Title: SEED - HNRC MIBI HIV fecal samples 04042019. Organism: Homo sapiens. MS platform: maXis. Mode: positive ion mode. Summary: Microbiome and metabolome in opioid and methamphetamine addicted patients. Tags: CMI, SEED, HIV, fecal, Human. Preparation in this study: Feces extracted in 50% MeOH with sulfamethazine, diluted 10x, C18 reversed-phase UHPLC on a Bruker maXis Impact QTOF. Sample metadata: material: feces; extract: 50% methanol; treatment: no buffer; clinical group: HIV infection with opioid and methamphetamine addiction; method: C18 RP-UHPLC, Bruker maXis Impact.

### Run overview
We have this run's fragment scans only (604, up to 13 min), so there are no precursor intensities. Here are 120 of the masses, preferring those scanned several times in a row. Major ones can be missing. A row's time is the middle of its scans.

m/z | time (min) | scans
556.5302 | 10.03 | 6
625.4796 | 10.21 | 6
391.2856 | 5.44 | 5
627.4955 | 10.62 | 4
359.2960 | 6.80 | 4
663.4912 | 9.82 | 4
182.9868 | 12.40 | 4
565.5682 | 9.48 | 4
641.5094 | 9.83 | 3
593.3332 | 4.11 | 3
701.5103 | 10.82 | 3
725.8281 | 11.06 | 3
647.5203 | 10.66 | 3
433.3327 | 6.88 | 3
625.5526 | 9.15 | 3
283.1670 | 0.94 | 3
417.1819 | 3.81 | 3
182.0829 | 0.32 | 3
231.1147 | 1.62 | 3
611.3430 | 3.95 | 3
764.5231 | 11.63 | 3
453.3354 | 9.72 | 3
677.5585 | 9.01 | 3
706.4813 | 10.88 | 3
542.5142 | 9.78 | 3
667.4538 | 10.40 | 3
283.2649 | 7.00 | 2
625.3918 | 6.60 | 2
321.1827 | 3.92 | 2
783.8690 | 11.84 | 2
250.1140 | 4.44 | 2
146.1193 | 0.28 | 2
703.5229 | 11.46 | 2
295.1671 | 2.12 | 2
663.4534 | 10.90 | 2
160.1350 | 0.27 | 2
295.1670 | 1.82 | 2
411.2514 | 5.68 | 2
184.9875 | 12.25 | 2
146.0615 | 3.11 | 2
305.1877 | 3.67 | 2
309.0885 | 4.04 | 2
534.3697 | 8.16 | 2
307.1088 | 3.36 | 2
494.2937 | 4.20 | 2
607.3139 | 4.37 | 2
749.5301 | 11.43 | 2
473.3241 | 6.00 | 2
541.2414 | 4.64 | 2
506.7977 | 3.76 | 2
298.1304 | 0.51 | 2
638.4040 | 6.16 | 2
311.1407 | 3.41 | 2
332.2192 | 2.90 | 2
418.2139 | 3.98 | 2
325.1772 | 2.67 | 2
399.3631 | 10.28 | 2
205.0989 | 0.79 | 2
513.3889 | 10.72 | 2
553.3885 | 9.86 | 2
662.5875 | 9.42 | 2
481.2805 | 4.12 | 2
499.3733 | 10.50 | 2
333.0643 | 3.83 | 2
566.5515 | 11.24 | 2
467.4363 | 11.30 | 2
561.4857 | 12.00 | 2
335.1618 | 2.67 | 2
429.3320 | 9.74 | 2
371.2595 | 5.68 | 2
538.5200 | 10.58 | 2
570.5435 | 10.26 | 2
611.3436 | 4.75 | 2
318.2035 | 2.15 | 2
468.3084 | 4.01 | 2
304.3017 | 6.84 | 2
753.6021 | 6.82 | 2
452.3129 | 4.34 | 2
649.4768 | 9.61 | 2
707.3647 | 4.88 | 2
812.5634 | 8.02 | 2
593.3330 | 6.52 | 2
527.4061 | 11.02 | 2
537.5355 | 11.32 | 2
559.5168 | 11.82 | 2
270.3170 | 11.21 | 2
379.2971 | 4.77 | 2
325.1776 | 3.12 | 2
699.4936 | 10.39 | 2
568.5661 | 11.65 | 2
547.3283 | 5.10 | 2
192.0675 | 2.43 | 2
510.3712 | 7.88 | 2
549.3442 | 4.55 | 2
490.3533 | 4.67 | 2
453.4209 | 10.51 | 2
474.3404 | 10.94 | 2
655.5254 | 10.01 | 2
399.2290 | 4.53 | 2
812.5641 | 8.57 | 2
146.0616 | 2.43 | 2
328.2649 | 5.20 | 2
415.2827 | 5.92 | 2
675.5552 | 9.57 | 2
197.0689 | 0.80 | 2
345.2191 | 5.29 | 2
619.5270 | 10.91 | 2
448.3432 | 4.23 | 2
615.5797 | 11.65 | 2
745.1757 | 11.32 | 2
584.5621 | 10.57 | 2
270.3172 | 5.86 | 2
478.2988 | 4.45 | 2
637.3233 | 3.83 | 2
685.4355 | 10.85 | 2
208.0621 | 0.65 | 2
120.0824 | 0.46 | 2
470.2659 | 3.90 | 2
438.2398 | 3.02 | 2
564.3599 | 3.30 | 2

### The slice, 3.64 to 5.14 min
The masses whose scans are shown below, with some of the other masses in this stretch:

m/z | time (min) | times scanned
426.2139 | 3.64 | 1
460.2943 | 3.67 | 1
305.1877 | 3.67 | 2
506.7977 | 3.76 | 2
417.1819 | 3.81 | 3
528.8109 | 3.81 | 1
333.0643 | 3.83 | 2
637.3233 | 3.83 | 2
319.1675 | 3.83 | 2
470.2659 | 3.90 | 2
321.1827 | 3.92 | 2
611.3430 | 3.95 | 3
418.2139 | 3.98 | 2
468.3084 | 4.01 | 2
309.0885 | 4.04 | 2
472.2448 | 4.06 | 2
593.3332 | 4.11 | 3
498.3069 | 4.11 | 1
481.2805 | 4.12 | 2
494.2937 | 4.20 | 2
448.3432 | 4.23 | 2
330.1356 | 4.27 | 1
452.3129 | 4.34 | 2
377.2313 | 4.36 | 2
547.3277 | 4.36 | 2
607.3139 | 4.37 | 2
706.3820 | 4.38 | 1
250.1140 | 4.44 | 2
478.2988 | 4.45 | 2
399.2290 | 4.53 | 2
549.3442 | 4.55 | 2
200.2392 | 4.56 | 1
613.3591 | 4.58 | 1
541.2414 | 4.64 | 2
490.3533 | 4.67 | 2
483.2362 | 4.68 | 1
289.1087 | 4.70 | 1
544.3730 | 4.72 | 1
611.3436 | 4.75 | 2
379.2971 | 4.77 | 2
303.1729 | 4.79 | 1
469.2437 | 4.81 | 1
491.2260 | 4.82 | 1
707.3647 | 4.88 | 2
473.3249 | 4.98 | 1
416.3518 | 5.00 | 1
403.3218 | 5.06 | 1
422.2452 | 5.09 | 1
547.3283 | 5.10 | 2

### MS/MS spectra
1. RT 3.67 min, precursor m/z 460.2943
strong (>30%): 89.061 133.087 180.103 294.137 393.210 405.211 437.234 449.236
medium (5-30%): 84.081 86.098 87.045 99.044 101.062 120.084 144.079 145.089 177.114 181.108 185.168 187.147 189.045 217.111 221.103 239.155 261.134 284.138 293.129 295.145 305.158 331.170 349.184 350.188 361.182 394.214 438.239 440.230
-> Low-mass fragments fit 101.062 C5H9O2+, 89.061 C4H9O2+, 87.045 C4H7O2+, 86.098 C5H12N+, 84.081 C5H10N+. Commonly read as 89.061 (polyethylene glycol unit), though other structures fit.

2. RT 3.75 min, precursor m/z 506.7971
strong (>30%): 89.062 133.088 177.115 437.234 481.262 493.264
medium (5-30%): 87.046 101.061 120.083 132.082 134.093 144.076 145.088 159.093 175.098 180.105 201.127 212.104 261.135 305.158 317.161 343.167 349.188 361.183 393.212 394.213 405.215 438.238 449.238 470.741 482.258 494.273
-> Low-mass fragments fit 132.082 C9H10N+, 120.083 C8H10N+, 89.062 C4H9O2+, 87.046 C4H7O2+. Commonly read as 89.062 (polyethylene glycol unit), though other structures fit.

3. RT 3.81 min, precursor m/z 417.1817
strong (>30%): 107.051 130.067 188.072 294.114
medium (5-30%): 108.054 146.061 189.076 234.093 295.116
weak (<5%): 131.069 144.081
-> C25H25N2O4+; most likely C25H24N2O4 as [M+H]+. No structure assigned.
Peak formulas, by exact mass: 107.051: C7H7O+; 130.067: C9H8N+; 144.081: C10H10N+; 146.061: C9H8NO+; 188.072: C11H10NO2+; 234.093: C16H12NO+; 294.114: C18H16NO3+

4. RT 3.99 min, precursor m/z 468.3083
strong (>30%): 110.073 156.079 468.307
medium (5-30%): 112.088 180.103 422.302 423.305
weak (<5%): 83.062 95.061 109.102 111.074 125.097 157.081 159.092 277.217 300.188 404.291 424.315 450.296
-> C24H42N3O6+; most likely C24H41N3O6 as [M+H]+. No structure assigned.
Peak formulas, by exact mass: 83.062: C4H7N2+; 95.061: C5H7N2+; 109.102: C8H13+; 110.073: C5H8N3+; 112.088: C5H10N3+; 125.097: C8H13O+; 156.079: C6H10N3O2+; 159.092: C10H11N2+; 180.103: C10H14NO2+; 422.302: C23H40N3O4+ (CH2O2 lost); 450.296: C24H40N3O5+ (H2O lost); 468.307: C24H42N3O6+ precursor

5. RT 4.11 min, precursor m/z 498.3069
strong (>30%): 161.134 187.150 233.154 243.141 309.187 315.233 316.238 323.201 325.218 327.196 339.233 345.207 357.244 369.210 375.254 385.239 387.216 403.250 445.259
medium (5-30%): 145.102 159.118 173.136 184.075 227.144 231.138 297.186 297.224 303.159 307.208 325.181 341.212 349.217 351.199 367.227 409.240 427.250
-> The ion is C26H44NO8+.
Peak formulas, by exact mass: 145.102: C11H13+; 159.118: C12H15+; 161.134: C12H17+; 187.150: C14H19+; 227.144: C16H19O+; 231.138: C15H19O2+; 233.154: C15H21O2+; 243.141: C16H19O2+; 315.233: C21H31O2+; 339.233: C23H31O2+; 349.217: C24H29O2+; 351.199: C23H27O3+; 357.244: C23H33O3+; 367.227: C24H31O3+; 369.210: C23H29O4+; 375.254: C23H35O4+; 385.239: C24H33O4+; 403.250: C24H35O5+; 409.240: C26H33O4+; 427.250: C26H35O5+; 445.259: C26H37O6+ (2 H2O + NH3 lost)

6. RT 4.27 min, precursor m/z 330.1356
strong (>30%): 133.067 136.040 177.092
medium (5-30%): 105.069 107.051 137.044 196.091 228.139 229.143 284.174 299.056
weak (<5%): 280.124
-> C18H20NO5+; most likely C18H19NO5 as [M+H]+. No structure assigned. Likely class: Benzene and substituted derivatives.
Peak formulas, by exact mass: 107.051: C7H7O+; 133.067: C9H9O+; 136.040: C7H6NO2+; 177.092: C11H13O2+; 228.139: C15H18NO+

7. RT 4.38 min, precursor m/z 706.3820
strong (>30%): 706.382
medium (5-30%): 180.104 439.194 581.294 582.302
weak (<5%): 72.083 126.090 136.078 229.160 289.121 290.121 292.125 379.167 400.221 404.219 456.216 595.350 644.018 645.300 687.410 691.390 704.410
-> Ion C42H49FN5O4+; neutral C42H48FN5O4, RDBE 21; structure open.
Peak formulas, by exact mass: 229.160: C16H21O+; 289.121: C15H17N2O4+; 706.382: C42H49FN5O4+ precursor

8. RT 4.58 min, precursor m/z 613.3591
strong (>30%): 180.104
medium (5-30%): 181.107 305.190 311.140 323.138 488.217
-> C33H49N4O7+; most likely C33H48N4O7 as [M+H]+. No structure assigned. Likely class: Tetrapyrroles and derivatives. A better scan would help confirm this.
Peak formulas, by exact mass: 180.104: C10H14NO2+; 305.190: C17H25N2O3+; 323.138: C14H19N4O5+

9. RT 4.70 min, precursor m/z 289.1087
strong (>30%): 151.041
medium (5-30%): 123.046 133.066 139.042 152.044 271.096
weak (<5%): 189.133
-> C16H17O5+; most likely C16H16O5 as [M+H]+. No structure assigned.
Peak formulas, by exact mass: 123.046: C7H7O2+; 133.066: C9H9O+; 139.042: C7H7O3+; 151.041: C8H7O3+

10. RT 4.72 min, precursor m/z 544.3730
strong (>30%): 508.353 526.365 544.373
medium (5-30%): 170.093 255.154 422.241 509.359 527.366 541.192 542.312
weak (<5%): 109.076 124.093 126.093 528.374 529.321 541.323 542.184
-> Mass differences fit H2O to 526.365, 2 H2O to 508.353.

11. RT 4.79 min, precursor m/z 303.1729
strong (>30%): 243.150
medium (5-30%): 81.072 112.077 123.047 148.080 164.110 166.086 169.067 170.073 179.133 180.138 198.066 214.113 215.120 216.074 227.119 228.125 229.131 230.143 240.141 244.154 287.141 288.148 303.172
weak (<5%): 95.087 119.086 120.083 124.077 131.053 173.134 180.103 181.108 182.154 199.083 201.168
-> Ion formula probably C17H23N2O3+.
Peak formulas, by exact mass: 81.072: C6H9+; 95.087: C7H11+; 112.077: C6H10NO+; 119.086: C9H11+; 120.083: C8H10N+; 123.047: C7H7O2+; 124.077: C7H10NO+; 169.067: C12H9O+; 173.134: C13H17+; 180.103: C10H14NO2+; 215.120: C13H15N2O+ (C4H8O2 lost); 227.119: C14H15N2O+ (C3H8O2 lost); 240.141: C16H18NO+ (CH5NO2 lost); 243.150: C15H19N2O+ (C2H4O2 lost); 287.141: C16H19N2O3+ (CH4 lost); 303.172: C17H23N2O3+ precursor

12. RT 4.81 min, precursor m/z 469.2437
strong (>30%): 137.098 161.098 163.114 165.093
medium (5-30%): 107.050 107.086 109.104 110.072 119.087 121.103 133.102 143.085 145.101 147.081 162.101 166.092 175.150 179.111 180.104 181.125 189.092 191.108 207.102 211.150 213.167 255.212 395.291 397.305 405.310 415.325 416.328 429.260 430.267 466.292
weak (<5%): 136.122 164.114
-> Ion formula probably C24H37O9+.
Peak formulas, by exact mass: 107.050: C7H7O+; 107.086: C8H11+; 109.104: C8H13+; 119.087: C9H11+; 121.103: C9H13+; 133.102: C10H13+; 137.098: C9H13O+; 143.085: C11H11+; 147.081: C10H11O+; 161.098: C11H13O+; 163.114: C11H15O+; 165.093: C10H13O2+; 175.150: C13H19+; 181.125: C11H17O2+; 189.092: C12H13O2+; 191.108: C12H15O2+; 207.102: C12H15O3+; 211.150: C16H19+; 213.167: C16H21+; 255.212: C19H27+

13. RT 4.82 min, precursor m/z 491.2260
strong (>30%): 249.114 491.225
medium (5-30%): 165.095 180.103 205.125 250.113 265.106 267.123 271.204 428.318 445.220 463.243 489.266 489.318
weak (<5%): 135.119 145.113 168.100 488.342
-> Ion formula probably C24H36NaO9+. This ion alone may not settle the call.
Peak formulas, by exact mass: 135.119: C10H15+; 205.125: C13H17O2+; 265.106: C12H18NaO5+; 267.123: C12H20NaO5+; 271.204: C17H28NaO+; 445.220: C23H34NaO7+ (CH2O2 lost); 491.225: C24H36NaO9+ precursor

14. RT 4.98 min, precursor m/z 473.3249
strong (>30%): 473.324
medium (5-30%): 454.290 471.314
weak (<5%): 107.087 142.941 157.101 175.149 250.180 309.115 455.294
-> The ion is C27H46NaO5+. This ion alone may not settle the call.

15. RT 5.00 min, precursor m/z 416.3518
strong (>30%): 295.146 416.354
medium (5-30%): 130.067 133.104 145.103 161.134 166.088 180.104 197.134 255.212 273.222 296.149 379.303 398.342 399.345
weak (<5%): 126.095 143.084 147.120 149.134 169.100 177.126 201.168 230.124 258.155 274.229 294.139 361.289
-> The ion is C27H46NO2+. Likely class: Steroids and steroid derivatives.
Peak formulas, by exact mass: 130.067: C9H8N+; 133.104: C10H13+; 145.103: C11H13+; 149.134: C11H17+; 161.134: C12H17+; 166.088: C9H12NO2+; 180.104: C10H14NO2+; 197.134: C15H17+; 255.212: C19H27+; 273.222: C19H29O+; 398.342: C27H44NO+ (H2O lost); 416.354: C27H46NO2+ precursor

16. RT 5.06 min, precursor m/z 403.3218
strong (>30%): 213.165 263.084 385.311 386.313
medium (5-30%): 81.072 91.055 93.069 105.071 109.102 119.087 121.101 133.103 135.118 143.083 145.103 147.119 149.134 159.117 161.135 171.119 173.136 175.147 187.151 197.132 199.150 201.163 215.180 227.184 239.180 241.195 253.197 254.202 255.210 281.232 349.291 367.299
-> Tentatively CC(CCC(O)CCO)C1CCC2C3C(O)CC4CC(O)CCC4(C)C3CC(O)C12C or a related isomer (C26H46O5, [M+H-2H2O]+). Likely class: Steroids and steroid derivatives.
Peak formulas, by exact mass: 81.072: C6H9+; 91.055: C7H7+; 93.069: C7H9+; 105.071: C8H9+; 109.102: C8H13+; 119.087: C9H11+; 121.101: C9H13+; 133.103: C10H13+; 135.118: C10H15+; 145.103: C11H13+; 147.119: C11H15+; 149.134: C11H17+; 159.117: C12H15+; 161.135: C12H17+; 171.119: C13H15+; 187.151: C14H19+; 199.150: C15H19+; 213.165: C16H21+; 215.180: C16H23+; 349.291: C26H37+ (3 H2O lost); 385.311: C26H41O2+ (H2O lost)

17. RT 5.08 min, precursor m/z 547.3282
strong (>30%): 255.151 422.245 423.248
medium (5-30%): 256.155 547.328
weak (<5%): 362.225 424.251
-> C32H43N4O4+; most likely C32H42N4O4 as [M+H]+. No structure assigned. Likely class: Tetrapyrroles and derivatives.
Peak formulas, by exact mass: 255.151: C16H19N2O+; 362.225: C23H28N3O+; 422.245: C25H32N3O3+; 547.328: C32H43N4O4+ precursor

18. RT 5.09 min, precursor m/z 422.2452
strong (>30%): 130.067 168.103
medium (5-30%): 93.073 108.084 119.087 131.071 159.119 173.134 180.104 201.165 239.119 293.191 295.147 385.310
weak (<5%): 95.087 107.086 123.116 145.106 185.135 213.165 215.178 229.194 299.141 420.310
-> C25H32N3O3+; most likely C25H31N3O3 as [M+H]+. No structure assigned.
Peak formulas, by exact mass: 95.087: C7H11+; 107.086: C8H11+; 119.087: C9H11+; 130.067: C9H8N+; 159.119: C12H15+; 168.103: C9H14NO2+; 173.134: C13H17+; 180.104: C10H14NO2+; 185.135: C14H17+; 201.165: C15H21+; 213.165: C16H21+; 215.178: C11H23N2O2+; 229.194: C12H25N2O2+; 239.119: C15H15N2O+; 295.147: C18H19N2O2+; 299.141: C17H19N2O3+

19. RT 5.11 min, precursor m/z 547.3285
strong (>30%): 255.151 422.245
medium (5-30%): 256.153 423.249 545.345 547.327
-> C32H43N4O4+; most likely C32H42N4O4 as [M+H]+. No structure assigned. Likely class: Tetrapyrroles and derivatives.
Peak formulas, by exact mass: 255.151: C16H19N2O+; 422.245: C25H32N3O3+; 547.327: C32H43N4O4+ precursor

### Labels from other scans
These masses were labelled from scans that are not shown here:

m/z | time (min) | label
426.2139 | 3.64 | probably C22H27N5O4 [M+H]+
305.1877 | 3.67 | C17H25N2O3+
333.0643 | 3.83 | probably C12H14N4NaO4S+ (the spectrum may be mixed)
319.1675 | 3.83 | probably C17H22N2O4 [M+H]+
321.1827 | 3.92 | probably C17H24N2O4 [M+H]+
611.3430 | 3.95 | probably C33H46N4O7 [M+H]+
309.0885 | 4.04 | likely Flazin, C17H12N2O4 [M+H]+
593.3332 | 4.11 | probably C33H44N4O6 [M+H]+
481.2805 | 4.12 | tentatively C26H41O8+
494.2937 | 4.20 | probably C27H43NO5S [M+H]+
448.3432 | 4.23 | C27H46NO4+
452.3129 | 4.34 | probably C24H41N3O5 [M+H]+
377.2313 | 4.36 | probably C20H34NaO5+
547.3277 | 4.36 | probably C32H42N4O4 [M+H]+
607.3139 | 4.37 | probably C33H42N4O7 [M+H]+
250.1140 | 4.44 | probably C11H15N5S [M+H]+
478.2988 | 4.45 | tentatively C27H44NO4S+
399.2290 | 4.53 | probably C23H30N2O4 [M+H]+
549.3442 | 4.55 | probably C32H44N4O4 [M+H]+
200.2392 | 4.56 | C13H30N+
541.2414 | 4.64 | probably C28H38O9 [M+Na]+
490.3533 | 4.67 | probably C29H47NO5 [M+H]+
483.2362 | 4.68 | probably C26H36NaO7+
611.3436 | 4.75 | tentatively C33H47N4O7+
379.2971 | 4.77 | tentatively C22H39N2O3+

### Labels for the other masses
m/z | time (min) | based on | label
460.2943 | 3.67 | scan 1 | not assigned
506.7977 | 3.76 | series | likely a PEG-type polymer or detergent, one of a series 44.026 Da apart in neutral mass
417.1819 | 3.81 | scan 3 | probably C25H24N2O4 [M+H]+
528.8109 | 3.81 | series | likely a PEG-type polymer or detergent, one of a series 44.026 Da apart in neutral mass
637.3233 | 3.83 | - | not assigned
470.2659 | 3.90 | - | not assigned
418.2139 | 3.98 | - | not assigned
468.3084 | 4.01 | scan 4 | probably C24H41N3O6 [M+H]+
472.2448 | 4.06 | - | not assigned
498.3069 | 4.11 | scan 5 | C26H44NO8+
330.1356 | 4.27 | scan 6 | probably C18H19NO5 [M+H]+
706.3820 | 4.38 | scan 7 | C42H49FN5O4+
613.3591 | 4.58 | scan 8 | probably C33H48N4O7 [M+H]+
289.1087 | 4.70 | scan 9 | probably C16H16O5 [M+H]+
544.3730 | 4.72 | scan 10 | not assigned
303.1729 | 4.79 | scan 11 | tentatively C17H23N2O3+
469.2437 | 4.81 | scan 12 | tentatively C24H37O9+
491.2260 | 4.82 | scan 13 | tentatively C24H36NaO9+
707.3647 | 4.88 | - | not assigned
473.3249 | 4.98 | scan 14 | probably C27H46NaO5+
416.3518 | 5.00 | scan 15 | C27H46NO2+
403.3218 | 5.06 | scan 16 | tentatively CC(CCC(O)CCO)C1CCC2C3C(O)CC4CC(O)CCC4(C)C3CC(O)C12C or an isomer, C26H46O5 [M+H-2H2O]+
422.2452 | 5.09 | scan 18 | probably C25H31N3O3 [M+H]+
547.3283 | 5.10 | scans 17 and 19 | probably C32H42N4O4 [M+H]+